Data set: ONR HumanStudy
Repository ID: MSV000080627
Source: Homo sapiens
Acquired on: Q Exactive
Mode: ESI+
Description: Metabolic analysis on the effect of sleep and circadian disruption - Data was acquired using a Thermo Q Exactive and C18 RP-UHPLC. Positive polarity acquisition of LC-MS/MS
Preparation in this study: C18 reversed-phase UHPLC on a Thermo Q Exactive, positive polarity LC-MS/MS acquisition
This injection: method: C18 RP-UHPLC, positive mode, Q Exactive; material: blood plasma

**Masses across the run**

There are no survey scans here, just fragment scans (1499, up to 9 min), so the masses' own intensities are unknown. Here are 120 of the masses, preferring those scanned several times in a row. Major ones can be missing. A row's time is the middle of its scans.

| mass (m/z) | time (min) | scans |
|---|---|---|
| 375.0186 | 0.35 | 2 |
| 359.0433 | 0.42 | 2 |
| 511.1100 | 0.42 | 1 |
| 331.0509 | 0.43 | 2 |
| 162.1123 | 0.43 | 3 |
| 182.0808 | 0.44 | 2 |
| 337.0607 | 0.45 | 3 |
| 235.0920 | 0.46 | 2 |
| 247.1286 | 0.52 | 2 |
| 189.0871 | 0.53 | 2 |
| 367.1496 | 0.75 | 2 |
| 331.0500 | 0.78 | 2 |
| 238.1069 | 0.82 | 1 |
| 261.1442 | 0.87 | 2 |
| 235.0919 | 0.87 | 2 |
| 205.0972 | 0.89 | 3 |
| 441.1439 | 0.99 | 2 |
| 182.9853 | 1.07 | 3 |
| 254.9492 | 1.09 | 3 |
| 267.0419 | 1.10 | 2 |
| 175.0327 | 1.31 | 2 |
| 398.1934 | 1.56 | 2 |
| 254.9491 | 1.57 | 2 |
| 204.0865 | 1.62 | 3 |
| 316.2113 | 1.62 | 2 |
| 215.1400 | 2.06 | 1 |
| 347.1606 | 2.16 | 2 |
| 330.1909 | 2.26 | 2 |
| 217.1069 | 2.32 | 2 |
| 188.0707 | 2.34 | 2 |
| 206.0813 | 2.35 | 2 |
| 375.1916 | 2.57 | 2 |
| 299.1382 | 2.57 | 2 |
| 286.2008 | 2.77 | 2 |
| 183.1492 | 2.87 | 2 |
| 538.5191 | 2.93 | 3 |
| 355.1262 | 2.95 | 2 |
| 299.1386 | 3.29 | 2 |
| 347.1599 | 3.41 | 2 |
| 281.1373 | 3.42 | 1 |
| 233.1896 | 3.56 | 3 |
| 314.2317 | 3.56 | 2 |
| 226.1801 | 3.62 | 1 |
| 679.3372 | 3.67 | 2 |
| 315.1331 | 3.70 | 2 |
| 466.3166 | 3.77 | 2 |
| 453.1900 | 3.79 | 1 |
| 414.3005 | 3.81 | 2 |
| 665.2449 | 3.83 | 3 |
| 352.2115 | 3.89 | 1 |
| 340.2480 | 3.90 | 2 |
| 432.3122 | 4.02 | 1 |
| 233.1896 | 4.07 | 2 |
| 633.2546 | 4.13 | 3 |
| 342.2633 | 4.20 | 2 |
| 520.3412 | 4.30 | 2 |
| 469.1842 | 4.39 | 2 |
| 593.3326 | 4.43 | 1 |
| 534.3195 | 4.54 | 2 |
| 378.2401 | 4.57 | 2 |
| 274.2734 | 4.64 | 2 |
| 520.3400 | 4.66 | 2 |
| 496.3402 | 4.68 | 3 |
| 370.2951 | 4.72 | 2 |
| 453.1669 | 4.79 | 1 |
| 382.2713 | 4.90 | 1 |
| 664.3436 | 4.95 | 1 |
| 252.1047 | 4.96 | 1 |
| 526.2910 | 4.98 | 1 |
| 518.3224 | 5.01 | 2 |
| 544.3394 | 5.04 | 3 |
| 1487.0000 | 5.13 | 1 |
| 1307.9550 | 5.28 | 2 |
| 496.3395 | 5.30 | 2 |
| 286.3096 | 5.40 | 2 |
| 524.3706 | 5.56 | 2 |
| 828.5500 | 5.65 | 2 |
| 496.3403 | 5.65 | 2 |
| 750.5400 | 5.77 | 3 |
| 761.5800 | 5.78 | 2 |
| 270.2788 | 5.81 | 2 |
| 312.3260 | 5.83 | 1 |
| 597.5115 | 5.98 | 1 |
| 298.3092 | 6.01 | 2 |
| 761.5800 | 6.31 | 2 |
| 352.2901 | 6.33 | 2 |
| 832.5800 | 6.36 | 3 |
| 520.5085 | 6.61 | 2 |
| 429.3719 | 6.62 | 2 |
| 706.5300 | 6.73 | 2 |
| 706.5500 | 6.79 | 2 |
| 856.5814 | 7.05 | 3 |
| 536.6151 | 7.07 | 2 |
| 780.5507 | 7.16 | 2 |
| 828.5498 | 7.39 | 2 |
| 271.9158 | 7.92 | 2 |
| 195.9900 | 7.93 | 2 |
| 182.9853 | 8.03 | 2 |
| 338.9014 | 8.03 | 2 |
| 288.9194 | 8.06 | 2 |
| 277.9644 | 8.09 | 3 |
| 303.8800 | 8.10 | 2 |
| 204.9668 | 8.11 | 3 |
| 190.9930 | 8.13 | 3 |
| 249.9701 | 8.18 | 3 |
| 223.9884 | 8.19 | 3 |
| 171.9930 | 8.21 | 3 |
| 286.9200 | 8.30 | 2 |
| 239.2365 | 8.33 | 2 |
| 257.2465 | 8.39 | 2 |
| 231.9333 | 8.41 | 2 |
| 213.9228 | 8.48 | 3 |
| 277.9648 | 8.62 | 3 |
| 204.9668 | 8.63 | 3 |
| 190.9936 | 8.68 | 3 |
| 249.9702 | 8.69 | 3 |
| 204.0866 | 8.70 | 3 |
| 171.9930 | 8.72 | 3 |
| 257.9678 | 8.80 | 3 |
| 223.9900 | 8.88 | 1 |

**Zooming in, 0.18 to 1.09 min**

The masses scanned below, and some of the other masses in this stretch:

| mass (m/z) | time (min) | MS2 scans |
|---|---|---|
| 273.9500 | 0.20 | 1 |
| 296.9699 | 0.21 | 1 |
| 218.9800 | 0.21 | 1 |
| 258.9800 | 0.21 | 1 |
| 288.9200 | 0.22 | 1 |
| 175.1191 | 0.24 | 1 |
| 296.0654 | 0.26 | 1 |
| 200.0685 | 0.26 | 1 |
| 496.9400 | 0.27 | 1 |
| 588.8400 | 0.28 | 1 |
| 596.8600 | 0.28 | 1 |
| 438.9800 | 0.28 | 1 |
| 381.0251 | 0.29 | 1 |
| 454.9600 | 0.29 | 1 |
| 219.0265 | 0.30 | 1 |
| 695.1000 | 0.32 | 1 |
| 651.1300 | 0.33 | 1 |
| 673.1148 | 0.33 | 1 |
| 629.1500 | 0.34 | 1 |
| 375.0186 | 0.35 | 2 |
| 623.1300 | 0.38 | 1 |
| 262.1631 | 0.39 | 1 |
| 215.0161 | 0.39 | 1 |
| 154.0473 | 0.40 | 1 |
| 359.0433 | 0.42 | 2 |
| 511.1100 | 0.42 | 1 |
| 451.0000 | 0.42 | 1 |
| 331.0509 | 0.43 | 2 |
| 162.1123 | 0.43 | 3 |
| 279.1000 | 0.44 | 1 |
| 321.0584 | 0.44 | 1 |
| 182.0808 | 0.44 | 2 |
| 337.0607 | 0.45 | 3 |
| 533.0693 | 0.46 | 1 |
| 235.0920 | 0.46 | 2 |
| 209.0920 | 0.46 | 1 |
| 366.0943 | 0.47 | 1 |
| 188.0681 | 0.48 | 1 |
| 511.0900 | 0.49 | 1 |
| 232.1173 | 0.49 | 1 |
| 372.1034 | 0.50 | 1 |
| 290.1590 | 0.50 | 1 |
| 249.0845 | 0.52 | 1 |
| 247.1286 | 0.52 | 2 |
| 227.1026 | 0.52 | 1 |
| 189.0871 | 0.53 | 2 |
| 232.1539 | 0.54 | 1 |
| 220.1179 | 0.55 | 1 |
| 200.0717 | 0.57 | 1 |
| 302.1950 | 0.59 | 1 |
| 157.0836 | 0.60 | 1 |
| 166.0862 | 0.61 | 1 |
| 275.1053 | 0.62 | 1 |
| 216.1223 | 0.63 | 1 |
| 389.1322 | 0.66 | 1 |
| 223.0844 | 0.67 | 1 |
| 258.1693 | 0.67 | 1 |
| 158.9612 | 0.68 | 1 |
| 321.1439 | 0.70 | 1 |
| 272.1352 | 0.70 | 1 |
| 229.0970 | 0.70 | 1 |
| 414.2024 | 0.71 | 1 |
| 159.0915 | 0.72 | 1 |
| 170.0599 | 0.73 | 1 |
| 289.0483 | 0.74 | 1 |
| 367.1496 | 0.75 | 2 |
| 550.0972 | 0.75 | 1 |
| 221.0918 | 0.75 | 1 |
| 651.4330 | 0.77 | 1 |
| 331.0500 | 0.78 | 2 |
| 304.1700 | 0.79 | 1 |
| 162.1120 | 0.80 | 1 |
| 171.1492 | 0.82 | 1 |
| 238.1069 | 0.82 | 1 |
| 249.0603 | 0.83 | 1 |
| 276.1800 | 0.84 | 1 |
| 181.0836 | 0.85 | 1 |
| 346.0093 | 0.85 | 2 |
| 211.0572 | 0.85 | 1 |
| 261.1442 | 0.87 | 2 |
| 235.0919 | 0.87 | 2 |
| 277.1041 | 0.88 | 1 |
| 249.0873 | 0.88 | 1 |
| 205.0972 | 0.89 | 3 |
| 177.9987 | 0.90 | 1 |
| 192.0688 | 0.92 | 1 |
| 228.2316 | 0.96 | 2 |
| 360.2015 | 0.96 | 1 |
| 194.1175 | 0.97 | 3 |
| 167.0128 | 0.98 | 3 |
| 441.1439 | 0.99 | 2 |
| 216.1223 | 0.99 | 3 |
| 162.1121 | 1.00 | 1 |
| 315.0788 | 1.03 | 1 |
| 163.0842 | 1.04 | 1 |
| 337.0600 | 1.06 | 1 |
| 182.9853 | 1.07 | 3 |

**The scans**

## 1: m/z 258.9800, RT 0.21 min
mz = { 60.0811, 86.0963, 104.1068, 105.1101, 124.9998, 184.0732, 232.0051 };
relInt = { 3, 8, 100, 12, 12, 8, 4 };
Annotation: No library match. No formula scored well.

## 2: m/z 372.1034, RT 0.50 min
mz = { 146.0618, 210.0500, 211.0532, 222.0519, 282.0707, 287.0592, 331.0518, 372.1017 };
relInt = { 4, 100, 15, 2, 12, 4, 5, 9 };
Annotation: Tentative composition C17H19NNaO7+. Another ion of the same compound would help confirm this. Estimated probability 0.67.
Peak formulas, by exact mass: 282.0707 = C11H15NaO7+• | 372.1017 = C17H19NNaO7+ precursor

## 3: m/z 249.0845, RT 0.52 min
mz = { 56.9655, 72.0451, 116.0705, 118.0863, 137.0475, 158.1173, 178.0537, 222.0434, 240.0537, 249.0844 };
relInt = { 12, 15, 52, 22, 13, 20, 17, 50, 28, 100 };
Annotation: Ion formula C10H14N2NaO4+; adduct and structure open. Another ion of the same compound would help confirm this.

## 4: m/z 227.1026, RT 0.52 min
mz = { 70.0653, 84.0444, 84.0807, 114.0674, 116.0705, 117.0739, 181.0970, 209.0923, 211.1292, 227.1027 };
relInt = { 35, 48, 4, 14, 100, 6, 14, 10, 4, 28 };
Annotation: [M+H]+ of PyroGlu-Pro (C10H14N2O4); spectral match. O=C1CCC(C(=O)N2CCCC2C(=O)O)N1.
Peak formulas, by exact mass: 70.0653 = C4H8N+ pyrrolinium (proline/pyrrolidine immonium) | 84.0444 = C4H6NO+ loss of C6H9NO3 | 84.0807 = C5H10N+ loss of C5H5NO4 | 116.0705 = C5H10NO2+ loss of C5H5NO2 | 181.0970 = C9H13N2O2+ loss of CH2O2 | 209.0923 = C10H13N2O3+ loss of H2O | 227.1027 = C10H15N2O4+ precursor

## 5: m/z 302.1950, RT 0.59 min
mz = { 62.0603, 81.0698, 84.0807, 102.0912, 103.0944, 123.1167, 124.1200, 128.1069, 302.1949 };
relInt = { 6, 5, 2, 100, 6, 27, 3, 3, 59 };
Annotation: [M+H]+ of C15H27NO5; best candidate, uncertain: CC1(C)CC(OC(=O)CCC(=O)O)CC(C)(C)N1CCO. Estimated probability 0.66.
Peak formulas, by exact mass: 62.0603 = C2H8NO+ | 81.0698 = C6H9+ | 102.0912 = C5H12NO+ | 123.1167 = C9H15+ loss of C6H13NO5 | 302.1949 = C15H28NO5+ precursor
Structure candidates for C15H27NO5 [M+H]+, most likely first: CC1(C)CC(OC(=O)CCC(=O)O)CC(C)(C)N1CCO 0.66 | CC1(C)CC(O)CC(C)(C)N1CCOC(=O)CCC(=O)O 0.05 | CCON1C(C)(C)CC(OC(=O)CCC(=O)O)CC1(C)C 0.04 | CC(O)N1C(C)(C)CC(OC(=O)CCC(=O)O)CC1(C)C 0.03 | something else 0.22

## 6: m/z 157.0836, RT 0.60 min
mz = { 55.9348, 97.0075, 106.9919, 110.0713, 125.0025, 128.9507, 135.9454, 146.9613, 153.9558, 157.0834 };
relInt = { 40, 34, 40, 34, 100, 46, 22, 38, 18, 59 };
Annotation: Tentative composition C6H14NaO3+. This spectrum alone may not be enough to confirm it. Some main peaks are unassigned, so the spectrum may be mixed.

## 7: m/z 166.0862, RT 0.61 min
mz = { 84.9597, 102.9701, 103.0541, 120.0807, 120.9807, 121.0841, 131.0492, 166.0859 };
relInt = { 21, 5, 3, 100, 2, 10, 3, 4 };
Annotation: [M+H]+ of C9H11NO2, probably Phenylalanine, NC(Cc1ccccc1)C(=O)O. Estimated probability 0.83.
Peak formulas, by exact mass: 120.0807 = C8H10N+ phenylalanine immonium | 166.0859 = C9H12NO2+ precursor
Structure candidates for C9H11NO2 [M+H]+, most likely first: Phenylalanine, NC(Cc1ccccc1)C(=O)O 0.83 | something else 0.17

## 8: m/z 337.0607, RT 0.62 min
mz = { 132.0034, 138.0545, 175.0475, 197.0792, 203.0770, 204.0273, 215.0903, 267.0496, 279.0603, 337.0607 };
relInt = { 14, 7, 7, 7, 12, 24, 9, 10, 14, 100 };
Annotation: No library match. No formula scored well.

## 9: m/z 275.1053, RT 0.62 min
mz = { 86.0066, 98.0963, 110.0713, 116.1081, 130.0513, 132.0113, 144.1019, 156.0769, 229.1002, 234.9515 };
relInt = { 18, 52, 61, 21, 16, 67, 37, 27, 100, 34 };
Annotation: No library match. No formula scored well. Neutral losses: CH2O2 to 229.1002. Low-mass fragments fit 98.0963 C6H12N+.

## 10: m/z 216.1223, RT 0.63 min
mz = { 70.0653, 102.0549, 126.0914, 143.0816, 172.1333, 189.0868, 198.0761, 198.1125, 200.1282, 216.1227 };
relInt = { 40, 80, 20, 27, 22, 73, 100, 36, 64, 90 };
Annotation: Tentative composition C10H18NO4+. This spectrum alone may not be enough to confirm it.

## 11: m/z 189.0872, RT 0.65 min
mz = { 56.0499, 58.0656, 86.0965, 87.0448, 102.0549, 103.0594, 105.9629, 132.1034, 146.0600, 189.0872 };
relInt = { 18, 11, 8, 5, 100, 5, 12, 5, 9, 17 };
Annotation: [M+H]+ of C7H12N2O4; best candidate, uncertain: 2-[3-(carboxymethyl)imidazolidin-1-yl]acetic acid, O=C(O)CN1CCN(CC(=O)O)C1. Estimated probability 0.59. Class: Carboxylic acids and derivatives.
Peak formulas, by exact mass: 56.0499 = C3H6N+ loss of C4H7NO4 | 58.0656 = C3H8N+ loss of C4H5NO4 | 86.0965 = C5H12N+ loss of C2HNO4 | 87.0448 = C4H7O2+ loss of C3H6N2O2 | 102.0549 = C4H8NO2+ loss of C3H5NO2 | 189.0872 = C7H13N2O4+ precursor
Structure candidates for C7H12N2O4 [M+H]+, most likely first: 2-[3-(carboxymethyl)imidazolidin-1-yl]acetic acid, O=C(O)CN1CCN(CC(=O)O)C1 0.59 | something else 0.41

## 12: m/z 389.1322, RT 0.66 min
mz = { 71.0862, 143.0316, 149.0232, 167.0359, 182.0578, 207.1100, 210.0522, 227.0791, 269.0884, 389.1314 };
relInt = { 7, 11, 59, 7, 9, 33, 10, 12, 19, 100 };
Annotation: C17H22N2NaO7+; most likely C17H22N2O7 as [M+Na]+. No structure assigned. Estimated probability 0.76.
Peak formulas, by exact mass: 71.0862 = C5H11+ | 143.0316 = C4H8NaO4+ | 149.0232 = C8H5O3+ | 182.0578 = C10H9NNaO+ | 207.1100 = C9H16N2NaO2+ loss of C8H6O5 | 210.0522 = C11H9NNaO2+ loss of C6H13NO5 | 227.0791 = C11H12N2NaO2+ loss of C6H10O5 | 269.0884 = C13H14N2NaO3+ loss of C4H8O4 | 389.1314 = C17H22N2NaO7+ precursor
Structure candidates for C17H22N2O7 [M+Na]+, most likely first: O=C(O)C(Cc1c[nH]c2ccccc12)NC1OC(CO)C(O)C(O)C1O 0.15 | O=CC(NC(Cc1c[nH]c2ccccc12)C(=O)O)C(O)C(O)C(O)CO (in silico) 0.09 | O=C(O)C1Cc2c([nH]c3ccccc23)C(C(O)C(O)C(O)C(O)CO)N1 0.03 | something else 0.73

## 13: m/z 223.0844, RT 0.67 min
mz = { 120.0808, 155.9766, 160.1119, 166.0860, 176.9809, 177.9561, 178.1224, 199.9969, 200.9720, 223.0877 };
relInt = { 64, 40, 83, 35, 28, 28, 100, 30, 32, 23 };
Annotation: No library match. No formula scored well. Low-mass fragments fit 120.0808 C8H10N+.

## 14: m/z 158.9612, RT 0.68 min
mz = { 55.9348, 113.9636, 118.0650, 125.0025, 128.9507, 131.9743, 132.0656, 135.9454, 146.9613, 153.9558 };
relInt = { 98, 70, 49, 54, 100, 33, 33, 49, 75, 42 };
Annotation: Reads as inorganic or metal-containing ion. Estimated probability 0.80.

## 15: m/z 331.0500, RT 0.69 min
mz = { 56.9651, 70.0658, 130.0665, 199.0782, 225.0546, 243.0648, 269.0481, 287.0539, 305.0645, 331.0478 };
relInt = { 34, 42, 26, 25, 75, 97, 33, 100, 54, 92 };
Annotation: Likely calcium adduct ion: CaC15H15O6+. This scan alone may not settle the call. Estimated probability 0.54.

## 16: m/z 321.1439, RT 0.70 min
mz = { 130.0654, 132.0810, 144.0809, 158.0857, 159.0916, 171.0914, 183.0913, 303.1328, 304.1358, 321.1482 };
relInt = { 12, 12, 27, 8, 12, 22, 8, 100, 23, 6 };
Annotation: Tentative composition C16H21N2O5+. This spectrum alone may not be enough to confirm it. Estimated probability 0.61.
Peak formulas, by exact mass: 130.0654 = C9H8N+ loss of C7H13NO5 | 132.0810 = C9H10N+ loss of C7H11NO5 | 144.0809 = C10H10N+ loss of C6H11NO5 | 159.0916 = C10H11N2+ loss of C6H10O5 | 171.0914 = C11H11N2+ loss of C5H10O5 | 183.0913 = C12H11N2+ loss of C4H10O5 | 303.1328 = C16H19N2O4+ loss of H2O

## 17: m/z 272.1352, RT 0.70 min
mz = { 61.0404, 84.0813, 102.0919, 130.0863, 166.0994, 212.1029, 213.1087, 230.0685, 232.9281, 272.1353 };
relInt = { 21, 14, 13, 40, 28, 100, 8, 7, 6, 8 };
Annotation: C10H18N5O4+; most likely C10H17N5O4 as [M+H]+. No structure assigned. Estimated probability 0.81.
Peak formulas, by exact mass: 84.0813 = C5H10N+ loss of C5H8N4O4 | 102.0919 = C5H12NO+ loss of C5H6N4O3 | 130.0863 = C6H12NO2+ loss of C4H6N4O2 | 212.1029 = C9H14N3O3+ loss of CH4N2O | 272.1353 = C10H18N5O4+ precursor

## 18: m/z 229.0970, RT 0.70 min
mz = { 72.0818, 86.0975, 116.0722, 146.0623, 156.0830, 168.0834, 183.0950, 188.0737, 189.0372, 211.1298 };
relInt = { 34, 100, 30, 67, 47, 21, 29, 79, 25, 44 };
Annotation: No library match. No formula scored well.

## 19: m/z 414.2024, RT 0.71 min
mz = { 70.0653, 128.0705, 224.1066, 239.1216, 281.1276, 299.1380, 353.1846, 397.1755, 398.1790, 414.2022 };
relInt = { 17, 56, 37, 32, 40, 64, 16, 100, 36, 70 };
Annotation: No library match. No formula scored well. Neutral losses: NH3 to 397.1755. Low-mass fragments fit 70.0653 C4H8N+.

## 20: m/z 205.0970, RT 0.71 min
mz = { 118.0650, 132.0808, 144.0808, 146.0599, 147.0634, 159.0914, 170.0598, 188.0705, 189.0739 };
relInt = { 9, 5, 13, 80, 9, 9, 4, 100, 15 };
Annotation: [M+H]+, C11H12N2O2, NC(Cc1c[nH]c2ccccc12)C(=O)O, Tryptophan [level 2] Alternative with the same formula: O=C(O)CNCc1c[nH]c2ccccc12. Class: Organoheterocyclic compounds / Indoles and derivatives.
Peak formulas, by exact mass: 118.0650 = C8H8N+ loss of C3H5NO2 | 132.0808 = C9H10N+ loss of C2H3NO2 | 144.0808 = C10H10N+ loss of CH3NO2 | 146.0599 = C9H8NO+ loss of C2H5NO | 159.0914 = C10H11N2+ loss of CH2O2 | 170.0598 = C11H8NO+ loss of H2O + NH3 | 188.0705 = C11H10NO2+ loss of NH3

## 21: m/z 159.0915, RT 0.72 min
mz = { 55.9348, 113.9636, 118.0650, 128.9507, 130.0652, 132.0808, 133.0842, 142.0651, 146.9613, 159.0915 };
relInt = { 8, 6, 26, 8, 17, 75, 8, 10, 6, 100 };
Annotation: Ion formula C10H11N2+; adduct and structure open. This scan alone may not settle the call. Estimated probability 0.94.
Peak formulas, by exact mass: 118.0650 = C8H8N+ loss of C2H3N | 130.0652 = C9H8N+ loss of CH3N | 132.0808 = C9H10N+ loss of HCN | 142.0651 = C10H8N+ loss of NH3 | 159.0915 = C10H11N2+ precursor

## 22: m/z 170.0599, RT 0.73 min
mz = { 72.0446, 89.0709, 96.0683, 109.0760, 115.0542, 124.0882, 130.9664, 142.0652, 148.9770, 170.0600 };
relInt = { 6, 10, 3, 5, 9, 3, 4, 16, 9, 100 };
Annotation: Tentative composition C11H8NO+. Possibly formed in the source.

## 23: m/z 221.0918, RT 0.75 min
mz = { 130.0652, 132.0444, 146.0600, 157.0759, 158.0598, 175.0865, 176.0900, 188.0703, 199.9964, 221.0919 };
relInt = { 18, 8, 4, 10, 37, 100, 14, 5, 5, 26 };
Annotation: [M+H]+ of C11H12N2O3; best candidate, uncertain: Oxindolylalanine, NC(CC1C(=O)Nc2ccccc21)C(=O)O. Estimated probability 0.63.
Peak formulas, by exact mass: 130.0652 = C9H8N+ loss of C2H5NO3 | 132.0444 = C8H6NO+ loss of C3H7NO2 | 146.0600 = C9H8NO+ loss of C2H5NO2 | 157.0759 = C10H9N2+ loss of CH2O2 + H2O | 158.0598 = C10H8NO+ loss of CH5NO2 | 175.0865 = C10H11N2O+ loss of CH2O2 | 221.0919 = C11H13N2O3+ precursor
Structure candidates for C11H12N2O3 [M+H]+, most likely first: Oxindolylalanine, NC(CC1C(=O)Nc2ccccc21)C(=O)O 0.63 | O=C(O)C1CC2c3ccccc3NOC2N1 0.04 | 2-(3-amino-2-oxo-3,4-dihydro-1H-quinolin-4-yl)acetic acid, NC1C(=O)Nc2ccccc2C1CC(=O)O 0.04 | O=C(O)C1CC2(O)c3ccccc3NC2N1 0.03 | something else 0.26

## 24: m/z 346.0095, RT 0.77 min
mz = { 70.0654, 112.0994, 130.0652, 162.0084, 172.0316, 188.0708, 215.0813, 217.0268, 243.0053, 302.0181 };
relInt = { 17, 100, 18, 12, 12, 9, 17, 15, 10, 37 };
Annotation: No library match. No formula scored well. Low-mass fragments fit 130.0652 C9H8N+, 70.0654 C4H8N+.

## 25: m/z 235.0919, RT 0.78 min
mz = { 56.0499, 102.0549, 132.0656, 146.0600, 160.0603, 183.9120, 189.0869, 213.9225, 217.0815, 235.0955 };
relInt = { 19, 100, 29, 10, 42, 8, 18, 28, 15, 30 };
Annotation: [M+H]+ of C8H14N2O6, probably Ethylenediaminetriacetic acid, O=C(O)CNCCN(CC(=O)O)CC(=O)O. Estimated probability 0.71.
Peak formulas, by exact mass: 56.0499 = C3H6N+ loss of C5H9NO6 | 102.0549 = C4H8NO2+ loss of C4H7NO4 | 132.0656 = C5H10NO3+ loss of C3H5NO3 | 160.0603 = C6H10NO4+ loss of C2H5NO2 | 189.0869 = C7H13N2O4+ loss of CH2O2 | 217.0815 = C8H13N2O5+ loss of H2O
Structure candidates for C8H14N2O6 [M+H]+, most likely first: Ethylenediaminetriacetic acid, O=C(O)CNCCN(CC(=O)O)CC(=O)O 0.71 | something else 0.29

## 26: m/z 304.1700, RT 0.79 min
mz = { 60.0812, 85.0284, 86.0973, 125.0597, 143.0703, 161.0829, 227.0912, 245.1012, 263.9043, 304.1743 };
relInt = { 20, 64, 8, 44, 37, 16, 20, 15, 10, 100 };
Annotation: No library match. No formula scored well. Low-mass fragments fit 86.0973 C5H12N+, 85.0284 C4H5O2+, 60.0812 C3H10N+.

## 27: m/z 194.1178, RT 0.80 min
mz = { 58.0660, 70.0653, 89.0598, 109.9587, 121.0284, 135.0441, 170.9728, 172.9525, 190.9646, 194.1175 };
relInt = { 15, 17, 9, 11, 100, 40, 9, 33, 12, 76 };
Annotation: Tentative composition C11H16NO2+. Estimated probability 0.75.
Peak formulas, by exact mass: 58.0660 = C3H8N+ loss of C8H8O2 | 70.0653 = C4H8N+ loss of C7H8O2 | 121.0284 = C7H5O2+ loss of C4H11N | 135.0441 = C8H7O2+ loss of C3H9N | 194.1175 = C11H16NO2+ precursor

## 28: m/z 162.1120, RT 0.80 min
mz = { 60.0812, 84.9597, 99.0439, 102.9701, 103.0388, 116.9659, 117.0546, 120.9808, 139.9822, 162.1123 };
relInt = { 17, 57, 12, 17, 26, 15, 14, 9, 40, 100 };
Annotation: Ion formula C7H16NO3+; adduct and structure open.

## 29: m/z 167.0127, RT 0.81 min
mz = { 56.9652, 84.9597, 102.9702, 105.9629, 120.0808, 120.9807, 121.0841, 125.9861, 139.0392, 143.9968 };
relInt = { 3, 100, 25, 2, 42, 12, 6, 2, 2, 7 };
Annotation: Likely calcium adduct ion: CaC5H7N2O2+. Estimated probability 0.86.

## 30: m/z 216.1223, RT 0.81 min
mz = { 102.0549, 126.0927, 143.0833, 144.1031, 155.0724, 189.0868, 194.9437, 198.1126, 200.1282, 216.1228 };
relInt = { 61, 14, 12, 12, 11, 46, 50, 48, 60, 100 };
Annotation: Tentative composition C10H18NO4+. This spectrum alone may not be enough to confirm it.

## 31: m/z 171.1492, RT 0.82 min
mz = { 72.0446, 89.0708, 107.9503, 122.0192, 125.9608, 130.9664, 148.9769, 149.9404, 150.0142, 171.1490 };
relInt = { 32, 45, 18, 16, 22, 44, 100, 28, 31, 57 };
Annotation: Ion formula C9H19N2O+; adduct and structure open. Some main peaks are unassigned, so the spectrum may be mixed.

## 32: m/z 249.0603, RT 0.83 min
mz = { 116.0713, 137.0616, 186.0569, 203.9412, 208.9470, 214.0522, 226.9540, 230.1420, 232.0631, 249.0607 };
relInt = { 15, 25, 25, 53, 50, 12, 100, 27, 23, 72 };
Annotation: Appears at about the same time as scan 20, and the two masses fit one molecule, C11H12N2O2, as [M+H]+ there and [M+2Na-H]+ here. Going by this scan only: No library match. No formula scored well.

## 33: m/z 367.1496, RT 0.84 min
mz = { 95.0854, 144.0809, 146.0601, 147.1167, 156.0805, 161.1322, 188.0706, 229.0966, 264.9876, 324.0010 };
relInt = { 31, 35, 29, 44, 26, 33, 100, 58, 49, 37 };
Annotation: [M+H]+ of C17H22N2O7; best candidate, uncertain: Tryptophan 2-C-mannoside, NC(Cc1c(C2OC(CO)C(O)C(O)C2O)[nH]c2ccccc12)C(=O)O. This scan alone may not settle the call. Estimated probability 0.50.
Peak formulas, by exact mass: 95.0854 = C7H11+ | 144.0809 = C10H10N+ | 146.0601 = C9H8NO+ | 147.1167 = C11H15+ | 156.0805 = C11H10N+ | 161.1322 = C12H17+ | 188.0706 = C11H10NO2+ loss of C6H13NO5 | 229.0966 = C13H13N2O2+ loss of C4H10O5
Structure candidates for C17H22N2O7 [M+H]+, most likely first: Tryptophan 2-C-mannoside, NC(Cc1c(C2OC(CO)C(O)C(O)C2O)[nH]c2ccccc12)C(=O)O 0.50 | 1-beta-D-Glucopyranosyl-L-tryptophan, NC(Cc1cn(C2OC(CO)C(O)C(O)C2O)c2ccccc12)C(=O)O 0.15 | something else 0.35

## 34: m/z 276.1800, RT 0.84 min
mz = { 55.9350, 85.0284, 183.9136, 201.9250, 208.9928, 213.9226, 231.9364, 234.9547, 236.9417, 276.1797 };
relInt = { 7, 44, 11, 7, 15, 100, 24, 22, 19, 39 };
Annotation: Tentative composition C13H26NO5+. This scan alone may not settle the call. Some main peaks are unassigned, so the spectrum may be mixed.

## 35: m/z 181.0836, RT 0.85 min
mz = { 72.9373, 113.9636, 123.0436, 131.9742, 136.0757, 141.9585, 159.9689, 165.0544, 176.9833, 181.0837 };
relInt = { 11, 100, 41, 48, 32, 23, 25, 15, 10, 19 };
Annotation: Reads as inorganic or metal-containing ion. Estimated probability 0.80.

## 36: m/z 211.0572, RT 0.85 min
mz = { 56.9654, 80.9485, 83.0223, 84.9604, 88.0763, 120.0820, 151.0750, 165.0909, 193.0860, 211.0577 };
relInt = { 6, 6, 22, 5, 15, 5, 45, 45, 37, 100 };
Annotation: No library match. No formula scored well.

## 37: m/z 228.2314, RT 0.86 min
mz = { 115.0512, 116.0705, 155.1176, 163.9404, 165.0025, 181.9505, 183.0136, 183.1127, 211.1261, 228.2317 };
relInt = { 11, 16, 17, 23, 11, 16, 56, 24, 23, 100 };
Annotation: Tentative composition C14H30NO+. This scan alone may not settle the call. Some main peaks are unassigned, so the spectrum may be mixed.

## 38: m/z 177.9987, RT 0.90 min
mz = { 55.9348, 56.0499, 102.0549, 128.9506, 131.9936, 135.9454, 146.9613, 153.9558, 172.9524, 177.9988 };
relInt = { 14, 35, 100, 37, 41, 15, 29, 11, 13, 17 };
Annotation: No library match. No formula scored well. Neutral losses: CH2O2 to 131.9936.

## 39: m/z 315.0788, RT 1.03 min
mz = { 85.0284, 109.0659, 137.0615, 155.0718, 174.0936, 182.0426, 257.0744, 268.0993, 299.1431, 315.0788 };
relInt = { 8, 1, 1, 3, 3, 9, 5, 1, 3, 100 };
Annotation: [M+Na]+ of C10H16N2O8, probably EDTA, O=C(O)CN(CCN(CC(=O)O)CC(=O)O)CC(=O)O. Estimated probability 0.75. Class: Carboxylic acids and derivatives. This scan alone may not settle the call.
Peak formulas, by exact mass: 85.0284 = C4H5O2+ | 182.0426 = C6H9NNaO4+ loss of C4H7NO4 | 257.0744 = C8H14N2NaO6+ loss of C2H2O2 | 315.0788 = C10H16N2NaO8+ precursor
Structure candidates for C10H16N2O8 [M+Na]+, most likely first: EDTA, O=C(O)CN(CCN(CC(=O)O)CC(=O)O)CC(=O)O 0.75 | O=CC(O)N(CCN(CC(=O)O)CC(=O)O)CC(=O)O 0.05 | something else 0.20

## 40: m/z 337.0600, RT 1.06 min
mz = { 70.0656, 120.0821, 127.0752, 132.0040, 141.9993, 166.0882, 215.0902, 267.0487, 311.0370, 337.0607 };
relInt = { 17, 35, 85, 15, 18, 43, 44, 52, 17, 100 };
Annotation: Comes out with scan 39, and together they fit one molecule, C10H16N2O8, as [M+Na]+ there and [M+2Na-H]+ here. Without that clue: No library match. No formula scored well. Low-mass fragments fit 70.0656 C4H8N+.

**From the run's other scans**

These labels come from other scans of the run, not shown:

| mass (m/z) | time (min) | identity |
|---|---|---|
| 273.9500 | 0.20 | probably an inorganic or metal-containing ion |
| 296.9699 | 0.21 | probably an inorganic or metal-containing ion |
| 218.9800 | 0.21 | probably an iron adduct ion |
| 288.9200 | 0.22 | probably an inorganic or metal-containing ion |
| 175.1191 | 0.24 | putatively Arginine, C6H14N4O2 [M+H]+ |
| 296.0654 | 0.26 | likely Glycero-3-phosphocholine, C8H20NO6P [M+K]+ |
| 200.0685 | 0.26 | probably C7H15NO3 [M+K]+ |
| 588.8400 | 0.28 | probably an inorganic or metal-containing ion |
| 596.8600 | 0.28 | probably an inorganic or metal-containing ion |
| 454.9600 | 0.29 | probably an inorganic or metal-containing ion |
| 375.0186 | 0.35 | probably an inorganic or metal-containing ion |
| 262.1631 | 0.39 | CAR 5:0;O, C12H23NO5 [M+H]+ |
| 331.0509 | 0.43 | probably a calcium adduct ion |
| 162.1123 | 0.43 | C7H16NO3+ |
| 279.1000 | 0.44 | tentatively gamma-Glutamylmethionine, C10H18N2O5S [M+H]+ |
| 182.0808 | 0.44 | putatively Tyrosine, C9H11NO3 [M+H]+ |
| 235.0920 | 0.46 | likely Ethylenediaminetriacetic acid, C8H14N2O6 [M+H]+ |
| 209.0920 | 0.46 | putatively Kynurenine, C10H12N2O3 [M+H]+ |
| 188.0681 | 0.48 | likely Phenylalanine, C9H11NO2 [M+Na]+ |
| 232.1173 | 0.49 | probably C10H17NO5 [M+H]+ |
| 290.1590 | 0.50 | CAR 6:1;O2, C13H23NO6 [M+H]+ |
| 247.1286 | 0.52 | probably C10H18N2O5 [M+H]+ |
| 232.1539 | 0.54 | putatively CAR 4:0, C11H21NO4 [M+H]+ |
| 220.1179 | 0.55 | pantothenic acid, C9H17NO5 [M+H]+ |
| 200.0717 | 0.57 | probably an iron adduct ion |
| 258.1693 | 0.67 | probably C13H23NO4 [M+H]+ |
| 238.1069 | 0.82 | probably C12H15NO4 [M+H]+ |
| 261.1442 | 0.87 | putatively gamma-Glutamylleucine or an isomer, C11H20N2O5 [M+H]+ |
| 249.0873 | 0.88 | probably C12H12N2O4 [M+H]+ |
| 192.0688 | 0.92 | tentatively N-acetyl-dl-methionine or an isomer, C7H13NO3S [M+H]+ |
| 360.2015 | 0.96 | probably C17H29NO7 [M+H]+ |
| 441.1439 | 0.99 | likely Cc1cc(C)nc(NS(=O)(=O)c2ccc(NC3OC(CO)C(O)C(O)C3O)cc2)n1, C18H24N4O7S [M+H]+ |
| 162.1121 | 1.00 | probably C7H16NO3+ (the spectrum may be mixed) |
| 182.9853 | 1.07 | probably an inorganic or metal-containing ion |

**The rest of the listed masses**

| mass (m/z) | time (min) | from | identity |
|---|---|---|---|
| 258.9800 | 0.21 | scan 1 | not assigned |
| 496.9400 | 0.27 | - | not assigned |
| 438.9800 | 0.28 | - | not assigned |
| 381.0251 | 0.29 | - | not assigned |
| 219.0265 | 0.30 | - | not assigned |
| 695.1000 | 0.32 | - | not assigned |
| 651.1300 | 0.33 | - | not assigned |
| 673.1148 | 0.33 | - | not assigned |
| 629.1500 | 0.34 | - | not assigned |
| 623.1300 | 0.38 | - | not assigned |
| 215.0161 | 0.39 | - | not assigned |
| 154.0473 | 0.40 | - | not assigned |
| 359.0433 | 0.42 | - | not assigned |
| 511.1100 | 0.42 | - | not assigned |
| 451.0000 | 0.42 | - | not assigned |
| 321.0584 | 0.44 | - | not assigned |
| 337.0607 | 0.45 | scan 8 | not assigned |
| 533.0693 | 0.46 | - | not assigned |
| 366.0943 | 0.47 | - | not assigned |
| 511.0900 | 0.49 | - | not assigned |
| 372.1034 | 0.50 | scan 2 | tentatively C17H19NNaO7+ |
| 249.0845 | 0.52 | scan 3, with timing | probably [M+Na]+ of the molecule that gives 227.1026 (putatively PyroGlu-Pro) |
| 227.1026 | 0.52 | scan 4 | putatively PyroGlu-Pro, C10H14N2O4 [M+H]+ |
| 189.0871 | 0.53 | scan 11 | tentatively 2-[3-(carboxymethyl)imidazolidin-1-yl]acetic acid, C7H12N2O4 [M+H]+ |
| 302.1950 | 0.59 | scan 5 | tentatively CC1(C)CC(OC(=O)CCC(=O)O)CC(C)(C)N1CCO, C15H27NO5 [M+H]+, usually a lab contaminant |
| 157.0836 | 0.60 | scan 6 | tentatively C6H14NaO3+ (the spectrum may be mixed) |
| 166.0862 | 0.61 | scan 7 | likely Phenylalanine, C9H11NO2 [M+H]+ |
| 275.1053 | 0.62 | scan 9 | not assigned |
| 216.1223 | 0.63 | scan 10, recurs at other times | tentatively C10H18NO4+ (perhaps background, or a peak's tail) |
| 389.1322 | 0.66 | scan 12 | probably C17H22N2O7 [M+Na]+ |
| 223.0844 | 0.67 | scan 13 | not assigned |
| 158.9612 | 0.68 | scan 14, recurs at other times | probably an inorganic or metal-containing ion (perhaps background, or a peak's tail) |
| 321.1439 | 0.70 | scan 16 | tentatively C16H21N2O5+ |
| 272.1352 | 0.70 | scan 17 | probably C10H17N5O4 [M+H]+ |
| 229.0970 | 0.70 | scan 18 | not assigned |
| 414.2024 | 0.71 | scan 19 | not assigned |
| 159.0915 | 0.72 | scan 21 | probably C10H11N2+ |
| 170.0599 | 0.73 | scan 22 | tentatively C11H8NO+ |
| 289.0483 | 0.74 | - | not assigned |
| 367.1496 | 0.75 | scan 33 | tentatively Tryptophan 2-C-mannoside, C17H22N2O7 [M+H]+ |
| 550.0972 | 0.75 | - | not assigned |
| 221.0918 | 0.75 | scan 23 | tentatively Oxindolylalanine, C11H12N2O3 [M+H]+ |
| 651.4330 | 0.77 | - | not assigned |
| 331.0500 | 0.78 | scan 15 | probably a calcium adduct ion |
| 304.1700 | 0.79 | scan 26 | not assigned |
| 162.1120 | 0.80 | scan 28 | probably C7H16NO3+ |
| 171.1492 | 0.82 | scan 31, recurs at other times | probably C9H19N2O+ (the spectrum may be mixed) (perhaps background, or a peak's tail) |
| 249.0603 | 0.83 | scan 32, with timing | probably [M+2Na-H]+ of the molecule that gives 205.0972 (putatively Tryptophan or an isomer) |
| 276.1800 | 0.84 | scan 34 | tentatively C13H26NO5+ (the spectrum may be mixed) |
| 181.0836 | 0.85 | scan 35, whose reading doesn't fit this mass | not assigned |
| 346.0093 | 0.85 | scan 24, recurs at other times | not assigned (perhaps background, or a peak's tail) |
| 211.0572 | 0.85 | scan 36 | not assigned |
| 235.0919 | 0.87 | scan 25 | likely Ethylenediaminetriacetic acid, C8H14N2O6 [M+H]+ |
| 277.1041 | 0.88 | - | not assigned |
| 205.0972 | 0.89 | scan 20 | putatively Tryptophan or an isomer, C11H12N2O2 [M+H]+ |
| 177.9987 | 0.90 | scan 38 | not assigned |
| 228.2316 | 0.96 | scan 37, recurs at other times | tentatively C14H30NO+ (the spectrum may be mixed) (perhaps background, or a peak's tail) |
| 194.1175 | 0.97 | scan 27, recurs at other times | tentatively C11H16NO2+ (perhaps background, or a peak's tail) |
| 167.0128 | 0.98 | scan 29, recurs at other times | probably a calcium adduct ion (perhaps background, or a peak's tail) |
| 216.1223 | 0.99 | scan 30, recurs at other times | tentatively C10H18NO4+ (perhaps background, or a peak's tail) |
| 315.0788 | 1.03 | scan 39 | likely EDTA, C10H16N2O8 [M+Na]+, usually a lab contaminant |
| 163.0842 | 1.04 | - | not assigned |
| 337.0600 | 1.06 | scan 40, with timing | probably [M+2Na-H]+ of the molecule that gives 315.0788 (likely EDTA), usually a lab contaminant |

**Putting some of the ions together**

- At 0.52 min, 2 masses probably come from one molecule, putatively PyroGlu-Pro (C10H14N2O4): 227.1026 [M+H]+ and 249.0845 [M+Na]+.
- At 0.89 min, 2 masses probably come from one molecule, putatively Tryptophan or an isomer (C11H12N2O2): 205.0972 [M+H]+ and 249.0603 [M+2Na-H]+.
- At 1.03 min, 2 masses probably come from one molecule, likely EDTA (C10H16N2O8), usually a lab contaminant: 315.0788 [M+Na]+ and 337.0600 [M+2Na-H]+.